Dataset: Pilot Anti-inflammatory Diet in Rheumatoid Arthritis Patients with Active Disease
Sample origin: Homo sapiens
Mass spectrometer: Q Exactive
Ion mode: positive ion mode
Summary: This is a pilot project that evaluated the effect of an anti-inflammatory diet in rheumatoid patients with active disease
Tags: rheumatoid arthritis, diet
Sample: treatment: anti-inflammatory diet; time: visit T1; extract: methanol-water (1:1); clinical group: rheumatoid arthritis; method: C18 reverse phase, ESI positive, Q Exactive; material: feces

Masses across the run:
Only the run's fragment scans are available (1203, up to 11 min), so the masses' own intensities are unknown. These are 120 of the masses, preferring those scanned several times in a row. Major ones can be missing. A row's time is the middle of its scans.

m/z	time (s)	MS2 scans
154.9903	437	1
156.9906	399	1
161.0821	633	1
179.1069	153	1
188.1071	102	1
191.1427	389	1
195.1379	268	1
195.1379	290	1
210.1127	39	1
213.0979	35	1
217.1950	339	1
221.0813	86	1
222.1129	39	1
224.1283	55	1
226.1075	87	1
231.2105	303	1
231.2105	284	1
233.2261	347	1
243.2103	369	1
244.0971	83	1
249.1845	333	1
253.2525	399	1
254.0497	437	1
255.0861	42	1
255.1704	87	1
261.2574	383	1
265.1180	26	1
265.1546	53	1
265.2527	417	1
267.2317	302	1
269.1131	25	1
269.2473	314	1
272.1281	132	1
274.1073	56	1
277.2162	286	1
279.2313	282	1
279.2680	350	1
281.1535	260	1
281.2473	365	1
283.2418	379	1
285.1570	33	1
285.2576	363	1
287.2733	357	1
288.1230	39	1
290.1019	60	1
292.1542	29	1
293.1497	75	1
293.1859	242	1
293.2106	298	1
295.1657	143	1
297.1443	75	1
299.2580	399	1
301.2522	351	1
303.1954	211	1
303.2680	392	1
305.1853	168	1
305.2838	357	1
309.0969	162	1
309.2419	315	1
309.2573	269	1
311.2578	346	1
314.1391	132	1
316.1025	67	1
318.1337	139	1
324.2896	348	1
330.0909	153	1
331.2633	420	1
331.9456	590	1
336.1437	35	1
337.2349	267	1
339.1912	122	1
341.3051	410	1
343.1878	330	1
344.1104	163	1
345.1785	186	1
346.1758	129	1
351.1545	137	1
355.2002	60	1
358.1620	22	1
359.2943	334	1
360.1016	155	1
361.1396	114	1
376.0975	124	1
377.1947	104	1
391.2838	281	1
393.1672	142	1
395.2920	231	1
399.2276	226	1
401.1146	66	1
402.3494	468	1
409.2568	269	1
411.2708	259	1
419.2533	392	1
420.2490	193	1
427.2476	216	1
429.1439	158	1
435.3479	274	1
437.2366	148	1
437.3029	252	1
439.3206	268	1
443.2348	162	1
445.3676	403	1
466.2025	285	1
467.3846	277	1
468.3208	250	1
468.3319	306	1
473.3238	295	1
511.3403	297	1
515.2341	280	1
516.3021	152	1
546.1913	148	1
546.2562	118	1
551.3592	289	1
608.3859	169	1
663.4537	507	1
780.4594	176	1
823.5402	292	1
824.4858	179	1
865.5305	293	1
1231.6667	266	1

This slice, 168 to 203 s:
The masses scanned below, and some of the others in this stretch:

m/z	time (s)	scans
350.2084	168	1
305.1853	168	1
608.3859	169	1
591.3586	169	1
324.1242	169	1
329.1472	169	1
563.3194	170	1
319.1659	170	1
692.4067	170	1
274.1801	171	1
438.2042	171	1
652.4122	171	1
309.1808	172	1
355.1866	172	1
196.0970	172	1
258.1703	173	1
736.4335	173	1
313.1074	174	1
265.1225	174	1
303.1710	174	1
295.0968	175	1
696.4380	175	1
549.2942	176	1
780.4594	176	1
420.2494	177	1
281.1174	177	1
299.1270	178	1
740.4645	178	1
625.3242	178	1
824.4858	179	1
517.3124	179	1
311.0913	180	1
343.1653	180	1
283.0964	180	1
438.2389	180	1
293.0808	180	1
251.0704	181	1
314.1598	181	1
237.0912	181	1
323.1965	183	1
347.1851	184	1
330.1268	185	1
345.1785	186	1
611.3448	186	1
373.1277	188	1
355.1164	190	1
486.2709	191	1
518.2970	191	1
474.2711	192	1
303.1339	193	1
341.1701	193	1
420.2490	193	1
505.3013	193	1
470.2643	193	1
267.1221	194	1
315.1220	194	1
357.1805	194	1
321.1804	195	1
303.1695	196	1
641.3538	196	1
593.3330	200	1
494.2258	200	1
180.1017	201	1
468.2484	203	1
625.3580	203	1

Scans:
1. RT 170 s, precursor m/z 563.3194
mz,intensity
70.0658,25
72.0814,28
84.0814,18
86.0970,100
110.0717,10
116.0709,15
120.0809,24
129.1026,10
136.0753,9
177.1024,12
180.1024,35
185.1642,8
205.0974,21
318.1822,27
Low-mass fragments fit 129.1026 C6H13N2O+, 120.0809 C8H10N+, 116.0709 C5H10NO2+, 110.0717 C5H8N3+, 86.0970 C5H12N+, 84.0814 C5H10N+, 72.0814 C4H10N+, 70.0658 C4H8N+. Possible markers: 120.0809 (phenylalanine immonium), 86.0970 (leucine or isoleucine immonium), 84.0814 (lysine or pipecolate immonium). Formula: undetermined. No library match.

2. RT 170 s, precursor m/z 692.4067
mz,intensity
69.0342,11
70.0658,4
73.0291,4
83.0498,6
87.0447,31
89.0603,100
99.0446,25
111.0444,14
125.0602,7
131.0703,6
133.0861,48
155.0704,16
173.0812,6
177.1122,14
Likely formula C30H58O16 ([M+NH4]+, ion C30H62NO16+). Estimated probability 0.97.
Fragment ions:
  177.1122 = C8H17O4+
  173.0812 = C8H13O4+
  155.0704 = C8H11O3+
  133.0861 = C6H13O3+
  131.0703 = C6H11O3+
  125.0602 = C7H9O2+
  111.0444 = C6H7O2+
  99.0446 = C5H7O2+
  89.0603 = C4H9O2+
  87.0447 = C4H7O2+
  83.0498 = C5H7O+
  73.0291 = C3H5O2+
  69.0342 = C4H5O+

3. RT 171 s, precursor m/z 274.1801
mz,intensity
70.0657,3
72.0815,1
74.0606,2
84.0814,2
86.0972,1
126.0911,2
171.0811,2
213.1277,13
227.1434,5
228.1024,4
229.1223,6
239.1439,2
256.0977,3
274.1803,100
Ion formula C17H24NO2+; adduct and structure open. Estimated probability 0.92.
Fragment ions:
  274.1803 = C17H24NO2+ precursor
  239.1439 = C17H19O+
  229.1223 = C15H17O2+
  227.1434 = C16H19O+
  213.1277 = C15H17O+
  171.0811 = C12H11O+
  126.0911 = C7H12NO+
  86.0972 = C5H12N+
  84.0814 = C5H10N+
  74.0606 = C3H8NO+
  72.0815 = C4H10N+
  70.0657 = C4H8N+
Ranked candidates for C17H23NO2 [M+H]+:
  Cc1cc(O)cc2c1CC1NCCC23CC(O)CCC13, p=0.08
  CC1CC2C3Cc4ccc(O)cc4C2(CCN3)CC1O, p=0.05
  COc1ccc2c(c1)C13CCCCC1C(C2)N(O)CC3 (in silico), p=0.04
  other, p=0.83

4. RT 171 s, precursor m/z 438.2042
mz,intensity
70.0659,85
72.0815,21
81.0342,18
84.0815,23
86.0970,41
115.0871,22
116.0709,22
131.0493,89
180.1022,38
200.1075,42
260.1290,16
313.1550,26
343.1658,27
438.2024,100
Low-mass fragments fit 116.0709 C5H10NO2+, 115.0871 C5H11N2O+, 86.0970 C5H12N+, 84.0815 C5H10N+, 81.0342 C5H5O+, 72.0815 C4H10N+, 70.0659 C4H8N+. Possible markers: 86.0970 (leucine or isoleucine immonium), 84.0815 (lysine or pipecolate immonium), 70.0659 (proline immonium). Formula: undetermined. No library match.

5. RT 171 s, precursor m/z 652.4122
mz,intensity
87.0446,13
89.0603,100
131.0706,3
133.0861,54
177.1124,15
Level 3: C28H58O15 | [M+NH4]+ | HO-PEG14-OH or isomer | OCCOCCOCCOCCOCCOCCOCCOCCOCCOCCOCCOCCOCCOCCO.
Fragment ions:
  177.1124 = C8H17O4+
  133.0861 = C6H13O3+
  131.0706 = C6H11O3+
  89.0603 = C4H9O2+
  87.0446 = C4H7O2+

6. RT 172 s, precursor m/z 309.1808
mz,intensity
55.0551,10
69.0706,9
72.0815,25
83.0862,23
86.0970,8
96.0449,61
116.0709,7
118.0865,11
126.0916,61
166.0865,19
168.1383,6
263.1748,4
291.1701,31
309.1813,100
Ion formula C16H25N2O4+; adduct and structure open. Estimated probability 0.97.
Fragment ions:
  309.1813 = C16H25N2O4+ precursor
  291.1701 = C16H23N2O3+
  168.1383 = C10H18NO+
  166.0865 = C9H12NO2+
  126.0916 = C7H12NO+
  118.0865 = C5H12NO2+
  116.0709 = C5H10NO2+
  96.0449 = C5H6NO+
  86.0970 = C5H12N+
  83.0862 = C6H11+
  72.0815 = C4H10N+
  69.0706 = C5H9+
  55.0551 = C4H7+

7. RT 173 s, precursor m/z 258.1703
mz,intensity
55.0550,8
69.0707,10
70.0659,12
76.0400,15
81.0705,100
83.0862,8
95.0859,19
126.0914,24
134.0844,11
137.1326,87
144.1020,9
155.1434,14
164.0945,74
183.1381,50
Likely formula C13H23NO4 ([M+H]+, ion C13H24NO4+). Estimated probability 0.80.
Fragment ions:
  183.1381 = C11H19O2+
  155.1434 = C10H19O+
  144.1020 = C7H14NO2+
  137.1326 = C10H17+
  126.0914 = C7H12NO+
  95.0859 = C7H11+
  83.0862 = C6H11+
  81.0705 = C6H9+
  76.0400 = C2H6NO2+
  70.0659 = C4H8N+
  69.0707 = C5H9+
  55.0550 = C4H7+

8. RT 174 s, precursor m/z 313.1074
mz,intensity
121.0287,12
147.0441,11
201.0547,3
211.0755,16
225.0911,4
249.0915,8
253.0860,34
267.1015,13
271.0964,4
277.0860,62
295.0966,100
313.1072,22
Likely formula C18H16O5 ([M+H]+, ion C18H17O5+). Estimated probability 0.86.
Fragment ions:
  313.1072 = C18H17O5+ precursor
  295.0966 = C18H15O4+
  277.0860 = C18H13O3+
  267.1015 = C17H15O3+
  253.0860 = C16H13O3+
  249.0915 = C17H13O2+
  211.0755 = C14H11O2+
  147.0441 = C9H7O2+
  121.0287 = C7H5O2+

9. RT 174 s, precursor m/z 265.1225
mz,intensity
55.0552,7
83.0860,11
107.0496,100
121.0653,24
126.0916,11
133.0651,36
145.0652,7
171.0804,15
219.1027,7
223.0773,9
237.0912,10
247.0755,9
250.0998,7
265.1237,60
Ion formula C18H17O2+; adduct and structure open. Estimated probability 1.00.
Fragment ions:
  265.1237 = C18H17O2+ precursor
  237.0912 = C16H13O2+
  171.0804 = C12H11O+
  145.0652 = C10H9O+
  133.0651 = C9H9O+
  121.0653 = C8H9O+
  107.0496 = C7H7O+
  83.0860 = C6H11+
  55.0552 = C4H7+

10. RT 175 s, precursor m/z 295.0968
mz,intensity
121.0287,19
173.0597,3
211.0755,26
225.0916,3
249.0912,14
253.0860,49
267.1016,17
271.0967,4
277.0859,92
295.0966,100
Comes out with scan 8, and together they fit one molecule, C18H16O5, as [M+H]+ there and [M+H-H2O]+ here. So this ion is probably C18H15O4+.
Fragment ions:
  295.0966 = C18H15O4+ precursor
  277.0859 = C18H13O3+
  267.1016 = C17H15O3+
  253.0860 = C16H13O3+
  249.0912 = C17H13O2+
  211.0755 = C14H11O2+
  121.0287 = C7H5O2+

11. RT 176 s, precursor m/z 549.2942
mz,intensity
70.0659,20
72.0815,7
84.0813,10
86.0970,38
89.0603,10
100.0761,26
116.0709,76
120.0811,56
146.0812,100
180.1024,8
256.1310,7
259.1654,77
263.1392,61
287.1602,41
Likely formula C27H40N4O8 ([M+H]+, ion C27H41N4O8+). Estimated probability 0.95. Class: Carboxylic acids and derivatives.
Fragment ions:
  287.1602 = C13H23N2O5+
  263.1392 = C14H19N2O3+
  259.1654 = C12H23N2O4+
  180.1024 = C10H14NO2+
  146.0812 = C6H12NO3+
  120.0811 = C8H10N+
  116.0709 = C5H10NO2+
  100.0761 = C5H10NO+
  86.0970 = C5H12N+
  84.0813 = C5H10N+
  72.0815 = C4H10N+
  70.0659 = C4H8N+

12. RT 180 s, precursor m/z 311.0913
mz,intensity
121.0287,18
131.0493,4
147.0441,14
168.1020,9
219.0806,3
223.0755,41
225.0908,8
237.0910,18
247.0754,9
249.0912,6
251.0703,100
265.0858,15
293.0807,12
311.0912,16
Ion formula C18H15O5+; adduct and structure open. Estimated probability 1.00.
Fragment ions:
  311.0912 = C18H15O5+ precursor
  293.0807 = C18H13O4+
  265.0858 = C17H13O3+
  251.0703 = C16H11O3+
  249.0912 = C17H13O2+
  247.0754 = C17H11O2+
  237.0910 = C16H13O2+
  225.0908 = C15H13O2+
  223.0755 = C15H11O2+
  147.0441 = C9H7O2+
  131.0493 = C9H7O+
  121.0287 = C7H5O2+

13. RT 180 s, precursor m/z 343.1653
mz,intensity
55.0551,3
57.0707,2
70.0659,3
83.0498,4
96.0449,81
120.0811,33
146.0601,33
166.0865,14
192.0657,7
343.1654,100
Ion formula C19H23N2O4+; adduct and structure open. Estimated probability 0.99. Class: Carboxylic acids and derivatives.
Fragment ions:
  343.1654 = C19H23N2O4+ precursor
  192.0657 = C10H10NO3+
  166.0865 = C9H12NO2+
  146.0601 = C9H8NO+
  120.0811 = C8H10N+
  96.0449 = C5H6NO+
  83.0498 = C5H7O+

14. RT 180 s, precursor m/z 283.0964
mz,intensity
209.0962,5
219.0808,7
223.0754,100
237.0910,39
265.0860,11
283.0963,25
Ion formula C17H15O4+; adduct and structure open. Estimated probability 1.00.
Fragment ions:
  283.0963 = C17H15O4+ precursor
  265.0860 = C17H13O3+
  237.0910 = C16H13O2+
  223.0754 = C15H11O2+
  219.0808 = C16H11O+
  209.0962 = C15H13O+

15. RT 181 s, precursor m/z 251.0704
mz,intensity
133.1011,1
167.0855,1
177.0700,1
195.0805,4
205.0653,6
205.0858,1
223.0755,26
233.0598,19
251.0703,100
Ion formula C16H11O3+; adduct and structure open. Estimated probability 1.00.
Fragment ions:
  251.0703 = C16H11O3+ precursor
  233.0598 = C16H9O2+
  223.0755 = C15H11O2+
  205.0653 = C15H9O+
  195.0805 = C14H11O+
  177.0700 = C14H9+
  167.0855 = C13H11+

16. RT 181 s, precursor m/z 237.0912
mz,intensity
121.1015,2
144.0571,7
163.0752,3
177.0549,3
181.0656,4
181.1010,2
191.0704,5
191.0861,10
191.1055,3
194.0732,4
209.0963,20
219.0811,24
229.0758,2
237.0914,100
Ion formula C16H13O2+; adduct and structure open. Estimated probability 1.00. Class: Naphthalenes.
Fragment ions:
  237.0914 = C16H13O2+ precursor
  219.0811 = C16H11O+
  209.0963 = C15H13O+
  194.0732 = C14H10O+•
  191.0861 = C15H11+
  181.1010 = C14H13+
  181.0656 = C13H9O+
  144.0571 = C10H8O+•

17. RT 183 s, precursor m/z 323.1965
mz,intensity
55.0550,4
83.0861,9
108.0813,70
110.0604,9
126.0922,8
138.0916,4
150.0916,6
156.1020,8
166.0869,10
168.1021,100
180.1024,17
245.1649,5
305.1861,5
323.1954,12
Tentative composition C17H27N2O4+. Estimated probability 0.64.
Fragment ions:
  323.1954 = C17H27N2O4+ precursor
  305.1861 = C17H25N2O3+
  245.1649 = C15H21N2O+
  180.1024 = C10H14NO2+
  168.1021 = C9H14NO2+
  166.0869 = C9H12NO2+
  156.1020 = C8H14NO2+
  150.0916 = C9H12NO+
  138.0916 = C8H12NO+
  126.0922 = C7H12NO+
  110.0604 = C6H8NO+
  108.0813 = C7H10N+
  83.0861 = C6H11+
  55.0550 = C4H7+

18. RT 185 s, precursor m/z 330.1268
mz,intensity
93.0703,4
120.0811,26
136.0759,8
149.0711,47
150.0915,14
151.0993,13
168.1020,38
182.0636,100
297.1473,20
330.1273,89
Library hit: Ufiprazole; C17H19N3O2S; [M+H]+; COc1ccc2nc(SCc3ncc(C)c(OC)c3C)[nH]c2c1. Belongs to Organoheterocyclic compounds > Benzimidazoles.
Fragment ions:
  330.1273 = C17H20N3O2S+ precursor
  297.1473 = C17H19N3O2+•
  182.0636 = C9H12NOS+ (*SCc1ncc(C)c(OC)c1C)
  168.1020 = C9H14NO2+
  151.0993 = C9H13NO+•
  150.0915 = C9H12NO+ (*Cc1ncc(C)c(OC)c1C)
  149.0711 = C8H9N2O+ (*c1nc2ccc(OC)cc2[nH]1)
  136.0759 = C8H10NO+ (*c1ncc(C)c(OC)c1C)
  120.0811 = C8H10N+

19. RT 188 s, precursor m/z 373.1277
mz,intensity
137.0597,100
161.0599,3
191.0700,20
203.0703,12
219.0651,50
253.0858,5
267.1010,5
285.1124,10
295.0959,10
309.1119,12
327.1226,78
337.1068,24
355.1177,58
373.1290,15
Ion formula C20H21O7+; adduct and structure open. Estimated probability 1.00.
Fragment ions:
  373.1290 = C20H21O7+ precursor
  355.1177 = C20H19O6+
  337.1068 = C20H17O5+
  327.1226 = C19H19O5+
  309.1119 = C19H17O4+
  295.0959 = C18H15O4+
  285.1124 = C17H17O4+
  253.0858 = C16H13O3+
  219.0651 = C12H11O4+
  203.0703 = C12H11O3+
  191.0700 = C11H11O3+
  137.0597 = C8H9O2+

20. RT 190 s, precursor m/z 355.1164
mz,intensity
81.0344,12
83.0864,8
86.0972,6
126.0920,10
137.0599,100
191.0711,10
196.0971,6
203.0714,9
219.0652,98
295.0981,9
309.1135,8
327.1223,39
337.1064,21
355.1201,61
Ion formula C20H19O6+; adduct and structure open. Estimated probability 0.99.
Fragment ions:
  355.1201 = C20H19O6+ precursor
  337.1064 = C20H17O5+
  327.1223 = C19H19O5+
  309.1135 = C19H17O4+
  295.0981 = C18H15O4+
  219.0652 = C12H11O4+
  203.0714 = C12H11O3+
  191.0711 = C11H11O3+
  137.0599 = C8H9O2+
  83.0864 = C6H11+
  81.0344 = C5H5O+

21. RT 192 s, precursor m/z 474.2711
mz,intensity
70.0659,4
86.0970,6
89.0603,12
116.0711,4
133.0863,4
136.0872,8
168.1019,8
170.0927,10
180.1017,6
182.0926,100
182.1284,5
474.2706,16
Low-mass fragments fit 170.0927 C7H12N3O2+, 136.0872 C7H10N3+, 89.0603 C4H9O2+, 86.0970 C5H12N+. Formula candidates: C24H36N5O5+, score 0.13. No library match.

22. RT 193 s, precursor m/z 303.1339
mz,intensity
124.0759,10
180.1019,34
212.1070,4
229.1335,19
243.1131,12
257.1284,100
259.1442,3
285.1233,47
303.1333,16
Likely formula C16H18N2O4 ([M+H]+, ion C16H19N2O4+). Estimated probability 0.93.
Fragment ions:
  303.1333 = C16H19N2O4+ precursor
  285.1233 = C16H17N2O3+
  257.1284 = C15H17N2O2+
  243.1131 = C14H15N2O2+
  229.1335 = C14H17N2O+
  180.1019 = C10H14NO2+
  124.0759 = C7H10NO+
Ranked candidates for C16H18N2O4 [M+H]+:
  C=CC1=C(C)C(=CC2=C(C)C(CCC(=O)O)C(=O)N2)NC1=O, p=0.17
  other, p=0.83

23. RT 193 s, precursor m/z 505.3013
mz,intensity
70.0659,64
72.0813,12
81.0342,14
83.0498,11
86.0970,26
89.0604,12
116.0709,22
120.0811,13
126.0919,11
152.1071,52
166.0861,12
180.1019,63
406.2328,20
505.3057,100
Low-mass fragments fit 152.1071 C9H14NO+, 126.0919 C7H12NO+, 120.0811 C8H10N+, 116.0709 C5H10NO2+, 89.0604 C4H9O2+, 86.0970 C5H12N+, 83.0498 C5H7O+, 81.0342 C5H5O+, 72.0813 C4H10N+, 70.0659 C4H8N+. Possible markers: 120.0811 (phenylalanine immonium), 89.0604 (polyethylene glycol unit), 86.0970 (leucine or isoleucine immonium). Formula: undetermined. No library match.

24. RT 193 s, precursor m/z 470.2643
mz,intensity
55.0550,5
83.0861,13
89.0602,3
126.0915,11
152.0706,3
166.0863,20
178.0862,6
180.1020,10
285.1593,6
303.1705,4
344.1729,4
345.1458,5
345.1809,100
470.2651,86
Tentative composition C26H36N3O5+. May be an in-source fragment. Estimated probability 0.79.
Fragment ions:
  470.2651 = C26H36N3O5+ precursor
  345.1809 = C19H25N2O4+
  345.1458 = C18H21N2O5+
  285.1593 = C17H21N2O2+
  180.1020 = C10H14NO2+
  178.0862 = C10H12NO2+
  166.0863 = C9H12NO2+
  126.0915 = C7H12NO+
  83.0861 = C6H11+
  55.0550 = C4H7+

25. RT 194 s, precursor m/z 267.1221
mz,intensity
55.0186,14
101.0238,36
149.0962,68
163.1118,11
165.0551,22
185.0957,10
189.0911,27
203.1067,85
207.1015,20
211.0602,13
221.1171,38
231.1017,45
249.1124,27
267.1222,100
Tentative composition C14H19O5+. Estimated probability 0.79.
Fragment ions:
  267.1222 = C14H19O5+ precursor
  249.1124 = C14H17O4+
  231.1017 = C14H15O3+
  221.1171 = C13H17O3+
  211.0602 = C10H11O5+
  207.1015 = C12H15O3+
  203.1067 = C13H15O2+
  189.0911 = C12H13O2+
  185.0957 = C13H13O+
  165.0551 = C9H9O3+
  163.1118 = C11H15O+
  149.0962 = C10H13O+
  101.0238 = C4H5O3+
  55.0186 = C3H3O+

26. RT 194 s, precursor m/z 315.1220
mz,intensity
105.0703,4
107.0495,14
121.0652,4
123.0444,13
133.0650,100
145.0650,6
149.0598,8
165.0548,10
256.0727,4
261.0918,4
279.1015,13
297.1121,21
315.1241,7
Likely formula C18H18O5 ([M+H]+, ion C18H19O5+). Estimated probability 0.98. Class: Furanoid lignans.
Fragment ions:
  315.1241 = C18H19O5+ precursor
  297.1121 = C18H17O4+
  279.1015 = C18H15O3+
  261.0918 = C18H13O2+
  165.0548 = C9H9O3+
  149.0598 = C9H9O2+
  145.0650 = C10H9O+
  133.0650 = C9H9O+
  123.0444 = C7H7O2+
  107.0495 = C7H7O+
  105.0703 = C8H9+
Ranked candidates for C18H18O5 [M+H]+:
  5-Hydroxyenterolactone, O=C1OCC(Cc2cccc(O)c2)C1Cc1cc(O)cc(O)c1, p=0.26
  4'-Hydroxyenterolactone, O=C1OCC(Cc2ccc(O)c(O)c2)C1Cc1cccc(O)c1, p=0.10
  4-Hydroxyenterolactone, O=C1OCC(Cc2cccc(O)c2)C1Cc1ccc(O)c(O)c1, p=0.08
  6'-Hydroxyenterolactone, O=C1OCC(Cc2cc(O)ccc2O)C1Cc1cccc(O)c1, p=0.04
  6-Hydroxyenterolactone, O=C1OCC(Cc2cccc(O)c2)C1Cc1cc(O)ccc1O, p=0.04
  other, p=0.48

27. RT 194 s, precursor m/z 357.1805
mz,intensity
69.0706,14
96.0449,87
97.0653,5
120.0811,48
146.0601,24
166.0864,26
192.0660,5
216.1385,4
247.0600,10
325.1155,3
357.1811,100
Likely formula C20H24N2O4 ([M+H]+, ion C20H25N2O4+). Estimated probability 0.86. Class: Carboxylic acids and derivatives.
Fragment ions:
  357.1811 = C20H25N2O4+ precursor
  216.1385 = C14H18NO+
  192.0660 = C10H10NO3+
  166.0864 = C9H12NO2+
  146.0601 = C9H8NO+
  120.0811 = C8H10N+
  97.0653 = C6H9O+
  96.0449 = C5H6NO+
  69.0706 = C5H9+

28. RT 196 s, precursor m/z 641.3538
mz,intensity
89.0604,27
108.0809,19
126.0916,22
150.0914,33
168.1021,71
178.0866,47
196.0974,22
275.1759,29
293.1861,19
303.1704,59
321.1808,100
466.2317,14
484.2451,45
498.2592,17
Tentative composition C34H49N4O8+. Another ion of the same compound would help confirm this. Estimated probability 0.88.
Fragment ions:
  498.2592 = C27H36N3O6+
  484.2451 = C26H34N3O6+
  466.2317 = C23H34N2O8+•
  321.1808 = C17H25N2O4+
  303.1704 = C17H23N2O3+
  293.1861 = C16H25N2O3+
  275.1759 = C16H23N2O2+
  196.0974 = C10H14NO3+
  178.0866 = C10H12NO2+
  168.1021 = C9H14NO2+
  150.0914 = C9H12NO+
  126.0916 = C7H12NO+
  108.0809 = C7H10N+

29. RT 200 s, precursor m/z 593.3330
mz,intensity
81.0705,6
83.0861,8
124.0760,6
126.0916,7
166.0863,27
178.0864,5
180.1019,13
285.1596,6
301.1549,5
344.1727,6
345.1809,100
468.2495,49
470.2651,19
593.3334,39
[M+H]+ of C33H44N4O6; best candidate, uncertain: Urobilinogen, CCC1=C(C)C(Cc2[nH]c(Cc3[nH]c(CC4NC(=O)C(C)=C4CC)c(C)c3CCC(=O)O)c(CCC(=O)O)c2C)NC1=O. Estimated probability 0.54.
Fragment ions:
  593.3334 = C33H45N4O6+ precursor
  470.2651 = C26H36N3O5+
  468.2495 = C26H34N3O5+
  345.1809 = C19H25N2O4+
  301.1549 = C17H21N2O3+
  285.1596 = C17H21N2O2+
  180.1019 = C10H14NO2+
  178.0864 = C10H12NO2+
  166.0863 = C9H12NO2+
  126.0916 = C7H12NO+
  124.0760 = C7H10NO+
  83.0861 = C6H11+
  81.0705 = C6H9+
Ranked candidates for C33H44N4O6 [M+H]+:
  Urobilinogen, CCC1=C(C)C(Cc2[nH]c(Cc3[nH]c(CC4NC(=O)C(C)=C4CC)c(C)c3CCC(=O)O)c(CCC(=O)O)c2C)NC1=O, p=0.54
  other, p=0.46

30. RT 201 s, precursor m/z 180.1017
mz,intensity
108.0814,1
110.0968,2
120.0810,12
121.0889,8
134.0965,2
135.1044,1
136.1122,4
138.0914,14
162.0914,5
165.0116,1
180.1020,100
Ion formula C10H14NO2+; adduct and structure open. Estimated probability 0.99.
Fragment ions:
  180.1020 = C10H14NO2+ precursor
  162.0914 = C10H12NO+
  138.0914 = C8H12NO+
  136.1122 = C9H14N+
  134.0965 = C9H12N+
  121.0889 = C8H11N+•
  120.0810 = C8H10N+
  110.0968 = C7H12N+

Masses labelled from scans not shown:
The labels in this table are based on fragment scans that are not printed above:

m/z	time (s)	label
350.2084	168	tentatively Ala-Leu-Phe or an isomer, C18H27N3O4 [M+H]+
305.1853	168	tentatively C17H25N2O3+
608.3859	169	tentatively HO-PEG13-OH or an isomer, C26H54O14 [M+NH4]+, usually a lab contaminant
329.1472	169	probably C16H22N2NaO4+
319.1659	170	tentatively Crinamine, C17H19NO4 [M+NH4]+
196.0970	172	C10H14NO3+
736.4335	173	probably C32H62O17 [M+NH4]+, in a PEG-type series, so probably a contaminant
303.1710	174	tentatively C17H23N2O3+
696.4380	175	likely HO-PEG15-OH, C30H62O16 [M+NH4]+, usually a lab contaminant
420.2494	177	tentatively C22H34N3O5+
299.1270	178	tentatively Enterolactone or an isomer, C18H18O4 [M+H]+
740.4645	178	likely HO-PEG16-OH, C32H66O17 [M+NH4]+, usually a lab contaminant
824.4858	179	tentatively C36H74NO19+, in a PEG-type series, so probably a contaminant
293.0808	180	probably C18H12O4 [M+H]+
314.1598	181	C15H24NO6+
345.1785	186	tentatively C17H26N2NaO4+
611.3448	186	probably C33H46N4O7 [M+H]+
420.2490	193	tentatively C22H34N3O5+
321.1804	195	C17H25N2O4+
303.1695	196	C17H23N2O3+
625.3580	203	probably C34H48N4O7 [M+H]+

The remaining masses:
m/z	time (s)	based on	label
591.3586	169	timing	probably [M+H]+ of the molecule that gives 608.3859 (tentatively HO-PEG13-OH or an isomer), usually a lab contaminant
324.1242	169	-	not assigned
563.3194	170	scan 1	not assigned
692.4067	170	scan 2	probably C30H58O16 [M+NH4]+, in a PEG-type series, so probably a contaminant
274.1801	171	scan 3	C17H24NO2+
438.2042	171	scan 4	not assigned
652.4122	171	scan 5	tentatively HO-PEG14-OH or an isomer, C28H58O15 [M+NH4]+, usually a lab contaminant
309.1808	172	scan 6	C16H25N2O4+
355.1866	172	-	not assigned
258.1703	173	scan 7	probably C13H23NO4 [M+H]+
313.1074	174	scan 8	probably C18H16O5 [M+H]+
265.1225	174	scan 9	C18H17O2+
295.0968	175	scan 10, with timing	probably [M+H-H2O]+ of the molecule that gives 313.1074 (C18H16O5)
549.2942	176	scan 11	probably C27H40N4O8 [M+H]+
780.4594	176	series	probably a PEG-type polymer or detergent, one of a series with steps of C2H4O
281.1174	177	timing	probably [M+H-H2O]+ of the molecule that gives 299.1270 (tentatively Enterolactone or an isomer)
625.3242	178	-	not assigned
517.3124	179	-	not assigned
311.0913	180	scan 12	C18H15O5+
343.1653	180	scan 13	C19H23N2O4+
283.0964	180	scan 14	C17H15O4+
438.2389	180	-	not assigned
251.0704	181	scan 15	C16H11O3+
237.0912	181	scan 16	C16H13O2+
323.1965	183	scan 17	tentatively C17H27N2O4+
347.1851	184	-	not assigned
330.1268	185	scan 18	putatively Ufiprazole, C17H19N3O2S [M+H]+
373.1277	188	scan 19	C20H21O7+
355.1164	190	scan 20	C20H19O6+
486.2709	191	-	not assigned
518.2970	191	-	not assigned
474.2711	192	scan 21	not assigned
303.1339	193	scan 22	probably C16H18N2O4 [M+H]+
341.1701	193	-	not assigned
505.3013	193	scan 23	not assigned
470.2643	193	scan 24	tentatively C26H36N3O5+
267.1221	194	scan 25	tentatively C14H19O5+
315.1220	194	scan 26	probably C18H18O5 [M+H]+
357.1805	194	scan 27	probably C20H24N2O4 [M+H]+
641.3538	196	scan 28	tentatively C34H49N4O8+
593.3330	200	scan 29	tentatively Urobilinogen, C33H44N4O6 [M+H]+
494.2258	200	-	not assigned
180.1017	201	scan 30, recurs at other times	C10H14NO2+ (perhaps background, or a peak's tail)
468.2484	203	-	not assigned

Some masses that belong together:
- At 169 s, 2 masses probably come from one molecule, tentatively HO-PEG13-OH or an isomer (C26H54O14), usually a lab contaminant: 608.3859 [M+NH4]+ and 591.3586 [M+H]+.
- At 174 s, 2 masses probably come from one molecule, C18H16O5: 313.1074 [M+H]+ and 295.0968 [M+H-H2O]+.
- At 178 s, 2 masses probably come from one molecule, tentatively Enterolactone or an isomer (C18H18O4): 299.1270 [M+H]+ and 281.1174 [M+H-H2O]+.